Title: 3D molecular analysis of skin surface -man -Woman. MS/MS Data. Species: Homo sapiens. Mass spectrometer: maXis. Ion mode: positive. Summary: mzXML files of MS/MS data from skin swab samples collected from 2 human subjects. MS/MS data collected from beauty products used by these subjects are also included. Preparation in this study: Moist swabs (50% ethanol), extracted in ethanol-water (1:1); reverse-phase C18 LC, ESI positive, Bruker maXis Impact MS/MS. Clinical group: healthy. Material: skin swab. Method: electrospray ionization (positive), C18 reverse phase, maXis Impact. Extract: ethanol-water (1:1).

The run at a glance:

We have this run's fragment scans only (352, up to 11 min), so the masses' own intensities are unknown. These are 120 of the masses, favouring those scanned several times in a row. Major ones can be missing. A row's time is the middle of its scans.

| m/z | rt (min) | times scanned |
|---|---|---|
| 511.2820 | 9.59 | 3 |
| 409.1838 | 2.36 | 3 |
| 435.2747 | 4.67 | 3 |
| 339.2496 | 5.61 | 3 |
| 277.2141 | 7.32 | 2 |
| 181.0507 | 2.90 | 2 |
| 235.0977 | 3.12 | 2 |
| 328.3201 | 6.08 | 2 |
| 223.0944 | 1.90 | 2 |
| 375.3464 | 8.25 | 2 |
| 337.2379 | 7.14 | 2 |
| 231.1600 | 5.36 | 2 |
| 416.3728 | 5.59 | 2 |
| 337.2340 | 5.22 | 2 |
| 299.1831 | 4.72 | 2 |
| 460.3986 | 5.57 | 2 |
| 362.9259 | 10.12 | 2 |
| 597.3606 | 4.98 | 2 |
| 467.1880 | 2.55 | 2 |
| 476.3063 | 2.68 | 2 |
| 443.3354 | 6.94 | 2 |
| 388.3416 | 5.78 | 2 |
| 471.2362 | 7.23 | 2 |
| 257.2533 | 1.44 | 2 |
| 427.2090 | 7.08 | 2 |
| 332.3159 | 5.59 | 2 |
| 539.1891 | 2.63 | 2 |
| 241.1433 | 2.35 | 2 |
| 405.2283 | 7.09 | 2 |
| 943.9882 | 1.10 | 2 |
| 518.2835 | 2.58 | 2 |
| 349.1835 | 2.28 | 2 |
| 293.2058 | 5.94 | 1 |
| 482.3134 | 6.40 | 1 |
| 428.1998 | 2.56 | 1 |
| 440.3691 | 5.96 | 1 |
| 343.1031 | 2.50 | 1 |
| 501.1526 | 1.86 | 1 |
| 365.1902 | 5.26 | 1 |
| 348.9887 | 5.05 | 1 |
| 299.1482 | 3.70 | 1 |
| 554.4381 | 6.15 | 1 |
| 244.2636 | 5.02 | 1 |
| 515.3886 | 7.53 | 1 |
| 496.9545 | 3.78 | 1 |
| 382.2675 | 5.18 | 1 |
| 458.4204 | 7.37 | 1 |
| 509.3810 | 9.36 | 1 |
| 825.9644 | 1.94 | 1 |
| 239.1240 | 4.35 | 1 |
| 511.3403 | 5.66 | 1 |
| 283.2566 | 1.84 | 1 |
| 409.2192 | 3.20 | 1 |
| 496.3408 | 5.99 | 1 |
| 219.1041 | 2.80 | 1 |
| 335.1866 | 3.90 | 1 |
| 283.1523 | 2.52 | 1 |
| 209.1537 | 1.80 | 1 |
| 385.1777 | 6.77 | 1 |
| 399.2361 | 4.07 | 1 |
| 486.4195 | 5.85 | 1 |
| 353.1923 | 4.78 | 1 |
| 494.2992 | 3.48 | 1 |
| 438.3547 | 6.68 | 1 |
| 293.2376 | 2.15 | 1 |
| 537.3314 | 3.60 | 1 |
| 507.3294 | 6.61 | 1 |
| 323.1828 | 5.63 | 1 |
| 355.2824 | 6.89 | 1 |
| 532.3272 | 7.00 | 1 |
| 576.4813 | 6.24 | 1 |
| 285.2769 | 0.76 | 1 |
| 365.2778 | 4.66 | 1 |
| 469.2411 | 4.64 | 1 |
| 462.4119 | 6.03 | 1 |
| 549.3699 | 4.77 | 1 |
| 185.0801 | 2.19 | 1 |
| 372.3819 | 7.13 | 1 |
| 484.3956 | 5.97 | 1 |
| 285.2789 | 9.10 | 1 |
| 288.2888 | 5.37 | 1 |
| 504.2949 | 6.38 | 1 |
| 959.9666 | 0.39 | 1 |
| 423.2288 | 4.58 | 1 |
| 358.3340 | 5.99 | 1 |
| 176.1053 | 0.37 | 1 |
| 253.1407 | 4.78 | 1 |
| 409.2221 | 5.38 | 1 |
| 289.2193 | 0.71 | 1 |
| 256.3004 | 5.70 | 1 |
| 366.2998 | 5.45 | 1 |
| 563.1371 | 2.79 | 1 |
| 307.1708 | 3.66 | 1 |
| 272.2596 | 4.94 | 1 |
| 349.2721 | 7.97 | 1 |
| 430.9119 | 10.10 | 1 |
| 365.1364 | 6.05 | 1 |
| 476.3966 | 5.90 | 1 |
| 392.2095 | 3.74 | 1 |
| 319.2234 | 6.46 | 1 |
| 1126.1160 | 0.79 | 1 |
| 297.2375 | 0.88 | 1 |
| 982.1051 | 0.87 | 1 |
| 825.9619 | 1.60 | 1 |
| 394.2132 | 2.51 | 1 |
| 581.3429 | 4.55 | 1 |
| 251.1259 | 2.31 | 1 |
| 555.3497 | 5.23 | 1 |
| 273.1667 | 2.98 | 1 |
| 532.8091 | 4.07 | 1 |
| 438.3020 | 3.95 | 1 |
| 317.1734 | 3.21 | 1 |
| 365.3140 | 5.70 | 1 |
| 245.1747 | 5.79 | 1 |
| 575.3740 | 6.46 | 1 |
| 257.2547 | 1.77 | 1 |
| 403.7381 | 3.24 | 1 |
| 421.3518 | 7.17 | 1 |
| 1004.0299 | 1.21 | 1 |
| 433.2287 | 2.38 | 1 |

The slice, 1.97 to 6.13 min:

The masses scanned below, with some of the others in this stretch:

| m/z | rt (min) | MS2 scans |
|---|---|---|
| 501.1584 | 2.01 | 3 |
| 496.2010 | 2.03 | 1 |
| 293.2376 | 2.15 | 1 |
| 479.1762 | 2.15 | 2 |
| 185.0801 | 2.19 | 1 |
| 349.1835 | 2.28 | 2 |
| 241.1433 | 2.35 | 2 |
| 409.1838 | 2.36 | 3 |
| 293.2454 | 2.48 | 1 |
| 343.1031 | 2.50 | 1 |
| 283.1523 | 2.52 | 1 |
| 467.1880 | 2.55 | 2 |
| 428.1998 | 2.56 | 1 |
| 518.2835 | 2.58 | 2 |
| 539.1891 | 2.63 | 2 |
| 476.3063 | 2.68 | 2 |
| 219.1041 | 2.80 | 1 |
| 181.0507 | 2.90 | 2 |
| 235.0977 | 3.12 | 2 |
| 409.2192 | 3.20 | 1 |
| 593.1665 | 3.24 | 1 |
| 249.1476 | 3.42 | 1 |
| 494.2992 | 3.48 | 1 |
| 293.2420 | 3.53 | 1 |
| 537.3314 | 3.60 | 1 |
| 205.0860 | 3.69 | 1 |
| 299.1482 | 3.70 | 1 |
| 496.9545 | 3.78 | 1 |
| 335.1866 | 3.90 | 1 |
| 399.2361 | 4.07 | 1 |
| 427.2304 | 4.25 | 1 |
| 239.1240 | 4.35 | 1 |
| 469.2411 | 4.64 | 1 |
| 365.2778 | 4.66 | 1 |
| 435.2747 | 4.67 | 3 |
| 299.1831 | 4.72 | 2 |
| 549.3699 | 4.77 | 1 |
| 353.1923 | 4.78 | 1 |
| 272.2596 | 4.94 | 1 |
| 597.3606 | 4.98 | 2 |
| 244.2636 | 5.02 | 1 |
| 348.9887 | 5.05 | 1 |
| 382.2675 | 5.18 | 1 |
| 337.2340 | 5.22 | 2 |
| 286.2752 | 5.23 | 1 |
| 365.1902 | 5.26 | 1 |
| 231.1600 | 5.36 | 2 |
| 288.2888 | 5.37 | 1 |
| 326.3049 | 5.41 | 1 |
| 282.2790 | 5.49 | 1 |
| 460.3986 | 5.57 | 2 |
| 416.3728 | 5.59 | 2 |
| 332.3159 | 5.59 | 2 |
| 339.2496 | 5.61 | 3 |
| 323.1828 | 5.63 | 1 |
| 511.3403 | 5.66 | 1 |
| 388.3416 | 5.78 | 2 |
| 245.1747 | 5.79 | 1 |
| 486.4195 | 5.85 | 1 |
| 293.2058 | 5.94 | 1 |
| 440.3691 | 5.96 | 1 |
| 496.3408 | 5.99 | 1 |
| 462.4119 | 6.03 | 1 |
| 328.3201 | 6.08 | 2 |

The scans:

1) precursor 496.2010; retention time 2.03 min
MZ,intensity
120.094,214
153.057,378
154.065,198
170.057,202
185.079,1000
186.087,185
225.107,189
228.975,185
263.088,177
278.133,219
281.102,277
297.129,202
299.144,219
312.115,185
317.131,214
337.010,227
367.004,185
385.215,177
Tentative composition C20H34NO13+.

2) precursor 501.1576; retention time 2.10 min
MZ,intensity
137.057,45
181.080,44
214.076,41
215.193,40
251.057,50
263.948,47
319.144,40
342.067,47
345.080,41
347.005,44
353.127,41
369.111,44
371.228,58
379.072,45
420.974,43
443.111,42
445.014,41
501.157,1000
Tentative composition C20H30NaO13+. Another ion of the same compound would help confirm this.

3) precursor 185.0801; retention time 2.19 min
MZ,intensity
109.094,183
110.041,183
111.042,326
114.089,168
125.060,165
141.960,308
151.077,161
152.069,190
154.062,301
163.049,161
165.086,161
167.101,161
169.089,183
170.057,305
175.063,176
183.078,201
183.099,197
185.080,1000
Ion formula C9H13O4+; adduct and structure open. This scan alone may not settle the call. Much of the strong signal is not assigned to this ion.

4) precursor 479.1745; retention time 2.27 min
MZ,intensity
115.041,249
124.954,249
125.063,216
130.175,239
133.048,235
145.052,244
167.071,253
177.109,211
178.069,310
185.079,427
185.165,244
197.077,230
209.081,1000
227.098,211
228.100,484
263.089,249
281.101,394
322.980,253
Tentative composition C20H31O13+. This scan alone may not settle the call. Much of the strong signal is not assigned to this ion.

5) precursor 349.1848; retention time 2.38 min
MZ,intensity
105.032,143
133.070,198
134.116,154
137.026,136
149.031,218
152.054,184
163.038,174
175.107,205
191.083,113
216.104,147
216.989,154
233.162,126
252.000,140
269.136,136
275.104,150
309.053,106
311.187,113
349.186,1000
Tentative composition C14H30NaO8+. Another ion of the same compound would help confirm this.

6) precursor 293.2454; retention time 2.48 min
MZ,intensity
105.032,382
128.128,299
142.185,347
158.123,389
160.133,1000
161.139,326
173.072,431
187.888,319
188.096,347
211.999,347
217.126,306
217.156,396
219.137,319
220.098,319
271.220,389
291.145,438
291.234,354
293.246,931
Tentatively Edetol, CC(O)CN(CCN(CC(C)O)CC(C)O)CC(C)O (C14H32N2O4, [M+H]+). Much of the strong signal is not assigned to this ion.

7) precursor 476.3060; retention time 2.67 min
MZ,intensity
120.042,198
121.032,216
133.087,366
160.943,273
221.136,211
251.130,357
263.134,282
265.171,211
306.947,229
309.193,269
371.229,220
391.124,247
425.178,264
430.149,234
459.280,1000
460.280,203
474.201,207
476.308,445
Tentative composition C20H46NO11+. Another ion of the same compound would help confirm this. Much of the strong signal is not assigned to this ion.

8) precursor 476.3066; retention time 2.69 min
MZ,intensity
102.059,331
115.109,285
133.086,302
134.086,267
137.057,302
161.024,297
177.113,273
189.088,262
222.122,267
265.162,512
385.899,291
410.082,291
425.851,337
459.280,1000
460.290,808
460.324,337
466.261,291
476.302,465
Tentative composition C20H46NO11+. Another ion of the same compound would help confirm this. Much of the strong signal is not assigned to this ion.

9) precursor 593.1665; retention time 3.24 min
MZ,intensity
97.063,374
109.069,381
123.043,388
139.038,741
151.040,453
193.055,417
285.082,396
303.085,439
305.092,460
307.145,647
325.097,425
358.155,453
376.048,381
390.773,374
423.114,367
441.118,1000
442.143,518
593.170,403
Tentative composition C31H29O12+.

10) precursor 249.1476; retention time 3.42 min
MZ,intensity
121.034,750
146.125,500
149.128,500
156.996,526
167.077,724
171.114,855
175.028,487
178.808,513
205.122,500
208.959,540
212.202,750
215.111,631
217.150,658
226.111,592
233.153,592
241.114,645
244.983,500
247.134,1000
Tentative composition C13H22NaO3+. Another ion of the same compound would help confirm this. Much of the strong signal is not assigned to this ion.

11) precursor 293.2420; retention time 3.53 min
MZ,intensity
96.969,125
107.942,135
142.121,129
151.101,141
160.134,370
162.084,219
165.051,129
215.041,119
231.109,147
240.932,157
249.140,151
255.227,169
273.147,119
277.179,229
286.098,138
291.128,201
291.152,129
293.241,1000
Tentatively Edetol, CC(O)CN(CCN(CC(C)O)CC(C)O)CC(C)O (C14H32N2O4, [M+H]+).

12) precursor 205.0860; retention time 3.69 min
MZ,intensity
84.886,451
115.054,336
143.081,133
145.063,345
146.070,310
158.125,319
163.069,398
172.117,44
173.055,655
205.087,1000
Tentative composition C12H13O3+. This scan alone may not settle the call. Much of the strong signal is not assigned to this ion.

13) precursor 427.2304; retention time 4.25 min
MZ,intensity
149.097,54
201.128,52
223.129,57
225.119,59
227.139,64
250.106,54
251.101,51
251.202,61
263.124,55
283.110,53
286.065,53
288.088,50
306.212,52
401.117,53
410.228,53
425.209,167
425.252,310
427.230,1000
Ion formula C20H36NaO8+; adduct and structure open. Another ion of the same compound would help confirm this.

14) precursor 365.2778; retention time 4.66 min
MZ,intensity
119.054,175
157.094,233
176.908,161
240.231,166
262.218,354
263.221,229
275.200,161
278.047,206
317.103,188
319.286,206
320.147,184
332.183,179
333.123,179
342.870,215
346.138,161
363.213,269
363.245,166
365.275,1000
Lauramidopropyl betaine, CCCCCCCCCCCC(=O)NCCC[N+](C)(C)CC(=O)[O-] or a close isomer (C19H38N2O3, [M+Na]+).

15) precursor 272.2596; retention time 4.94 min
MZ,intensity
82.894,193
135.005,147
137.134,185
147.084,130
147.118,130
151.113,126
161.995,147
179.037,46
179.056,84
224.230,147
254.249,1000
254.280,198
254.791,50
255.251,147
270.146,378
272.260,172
Tentative composition C16H34NO2+. This scan alone may not settle the call.

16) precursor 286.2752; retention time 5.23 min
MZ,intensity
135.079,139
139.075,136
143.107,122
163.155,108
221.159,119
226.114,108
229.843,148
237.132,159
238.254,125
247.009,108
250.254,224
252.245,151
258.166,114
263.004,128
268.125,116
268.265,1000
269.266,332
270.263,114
Ion C17H36NO2+, likely [M+H]+ of C17H35NO2; structure open.

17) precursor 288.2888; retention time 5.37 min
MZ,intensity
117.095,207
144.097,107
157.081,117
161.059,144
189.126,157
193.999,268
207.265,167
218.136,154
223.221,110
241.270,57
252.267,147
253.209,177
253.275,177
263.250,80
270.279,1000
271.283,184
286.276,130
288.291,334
Tentative composition C17H38NO2+.

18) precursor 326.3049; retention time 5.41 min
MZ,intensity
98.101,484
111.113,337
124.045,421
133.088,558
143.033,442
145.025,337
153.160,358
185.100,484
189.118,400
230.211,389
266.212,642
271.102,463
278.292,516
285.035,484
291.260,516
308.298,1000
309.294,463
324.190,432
Tentative composition C20H40NO2+. Much of the strong signal is not assigned to this ion.

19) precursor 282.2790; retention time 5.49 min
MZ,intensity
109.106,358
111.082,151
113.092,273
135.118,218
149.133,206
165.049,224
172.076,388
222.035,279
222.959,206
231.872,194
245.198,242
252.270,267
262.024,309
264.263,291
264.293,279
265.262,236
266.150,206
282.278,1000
Tentative composition C18H36NO+. Another ion of the same compound would help confirm this. Much of the strong signal is not assigned to this ion.

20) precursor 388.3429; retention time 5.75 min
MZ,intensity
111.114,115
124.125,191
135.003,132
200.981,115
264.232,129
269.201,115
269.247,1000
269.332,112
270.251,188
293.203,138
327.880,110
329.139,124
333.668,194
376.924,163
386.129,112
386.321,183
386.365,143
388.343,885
Tentative composition C22H46NO4+.

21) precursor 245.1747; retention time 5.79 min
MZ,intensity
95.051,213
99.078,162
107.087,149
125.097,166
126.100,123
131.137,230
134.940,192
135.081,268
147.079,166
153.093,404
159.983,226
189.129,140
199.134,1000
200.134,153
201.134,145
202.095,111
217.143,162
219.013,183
Tentative composition C13H25O4+. Much of the strong signal is not assigned to this ion.

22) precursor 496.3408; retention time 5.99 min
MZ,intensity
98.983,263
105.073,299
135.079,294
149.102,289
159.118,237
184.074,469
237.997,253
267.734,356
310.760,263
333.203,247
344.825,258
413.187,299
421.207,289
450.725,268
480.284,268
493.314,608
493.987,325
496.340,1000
Tentative composition C24H51NO7P+.

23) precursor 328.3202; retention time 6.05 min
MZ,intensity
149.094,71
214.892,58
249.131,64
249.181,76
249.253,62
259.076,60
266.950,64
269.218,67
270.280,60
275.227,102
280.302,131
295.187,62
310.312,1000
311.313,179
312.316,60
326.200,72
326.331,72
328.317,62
Ion formula C20H42NO2+; adduct and structure open.
Fragment ions: 270.280 = C17H36NO+ loss of C3H6O; 280.302 = C19H38N+ loss of CH4O2; 310.312 = C20H40NO+ loss of H2O

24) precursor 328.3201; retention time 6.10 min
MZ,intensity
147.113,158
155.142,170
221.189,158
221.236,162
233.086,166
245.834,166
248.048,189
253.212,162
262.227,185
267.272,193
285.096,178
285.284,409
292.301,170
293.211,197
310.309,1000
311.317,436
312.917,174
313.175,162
Tentative composition C20H42NO2+. Much of the strong signal is not assigned to this ion.

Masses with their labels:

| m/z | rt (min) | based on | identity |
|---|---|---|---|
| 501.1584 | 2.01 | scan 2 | tentatively C20H30NaO13+ |
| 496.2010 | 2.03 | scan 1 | tentatively C20H34NO13+ |
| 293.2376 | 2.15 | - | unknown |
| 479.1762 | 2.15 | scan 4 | tentatively C20H31O13+ (the spectrum may be mixed) |
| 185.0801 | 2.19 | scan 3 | probably C9H13O4+ (the spectrum may be mixed) |
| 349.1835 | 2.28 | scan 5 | tentatively C14H30NaO8+ |
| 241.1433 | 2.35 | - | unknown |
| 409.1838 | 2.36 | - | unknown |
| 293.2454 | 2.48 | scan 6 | tentatively Edetol, C14H32N2O4 [M+H]+ (the spectrum may be mixed), usually a lab contaminant |
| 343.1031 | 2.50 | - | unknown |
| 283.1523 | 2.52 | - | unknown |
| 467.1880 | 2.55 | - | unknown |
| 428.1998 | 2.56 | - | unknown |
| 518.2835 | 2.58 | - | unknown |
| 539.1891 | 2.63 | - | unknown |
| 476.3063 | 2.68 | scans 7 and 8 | tentatively C20H46NO11+ (the spectrum may be mixed) |
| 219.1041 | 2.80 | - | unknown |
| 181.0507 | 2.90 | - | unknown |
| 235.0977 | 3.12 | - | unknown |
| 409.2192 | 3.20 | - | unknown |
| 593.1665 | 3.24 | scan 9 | tentatively C31H29O12+ |
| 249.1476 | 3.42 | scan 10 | tentatively C13H22NaO3+ (the spectrum may be mixed) |
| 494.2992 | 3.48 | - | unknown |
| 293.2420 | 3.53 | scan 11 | tentatively Edetol, C14H32N2O4 [M+H]+, usually a lab contaminant |
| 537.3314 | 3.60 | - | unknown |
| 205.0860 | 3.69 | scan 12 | tentatively C12H13O3+ (the spectrum may be mixed) |
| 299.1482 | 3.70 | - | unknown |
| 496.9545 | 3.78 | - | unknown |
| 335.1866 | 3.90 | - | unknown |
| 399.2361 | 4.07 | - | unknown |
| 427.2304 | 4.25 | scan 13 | probably C20H36NaO8+ |
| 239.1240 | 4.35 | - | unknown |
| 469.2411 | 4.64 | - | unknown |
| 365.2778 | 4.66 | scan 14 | likely Lauramidopropyl betaine or an isomer, C19H38N2O3 [M+Na]+, usually a lab contaminant |
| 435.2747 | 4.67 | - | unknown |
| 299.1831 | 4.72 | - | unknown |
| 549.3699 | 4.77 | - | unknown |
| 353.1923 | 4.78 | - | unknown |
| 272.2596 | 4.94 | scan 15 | tentatively C16H34NO2+ |
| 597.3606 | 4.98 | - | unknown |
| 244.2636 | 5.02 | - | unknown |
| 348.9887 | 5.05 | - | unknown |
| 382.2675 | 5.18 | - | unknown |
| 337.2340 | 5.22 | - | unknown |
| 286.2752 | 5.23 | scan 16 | probably C17H35NO2 [M+H]+ |
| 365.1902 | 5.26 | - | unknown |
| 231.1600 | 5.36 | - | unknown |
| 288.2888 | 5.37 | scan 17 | tentatively C17H38NO2+ |
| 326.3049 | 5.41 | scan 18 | tentatively C20H40NO2+ (the spectrum may be mixed) |
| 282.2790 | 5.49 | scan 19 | tentatively C18H36NO+ (the spectrum may be mixed) |
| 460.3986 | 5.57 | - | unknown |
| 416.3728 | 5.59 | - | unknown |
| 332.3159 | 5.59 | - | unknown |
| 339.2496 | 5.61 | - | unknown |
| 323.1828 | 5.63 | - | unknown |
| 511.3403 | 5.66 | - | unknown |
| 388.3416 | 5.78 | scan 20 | tentatively C22H46NO4+ |
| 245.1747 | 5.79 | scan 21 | tentatively C13H25O4+ (the spectrum may be mixed) |
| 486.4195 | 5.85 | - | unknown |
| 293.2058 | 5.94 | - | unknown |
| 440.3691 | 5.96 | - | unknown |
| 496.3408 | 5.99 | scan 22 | tentatively C24H51NO7P+ |
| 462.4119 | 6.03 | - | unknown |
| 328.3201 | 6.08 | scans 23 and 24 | C20H42NO2+ |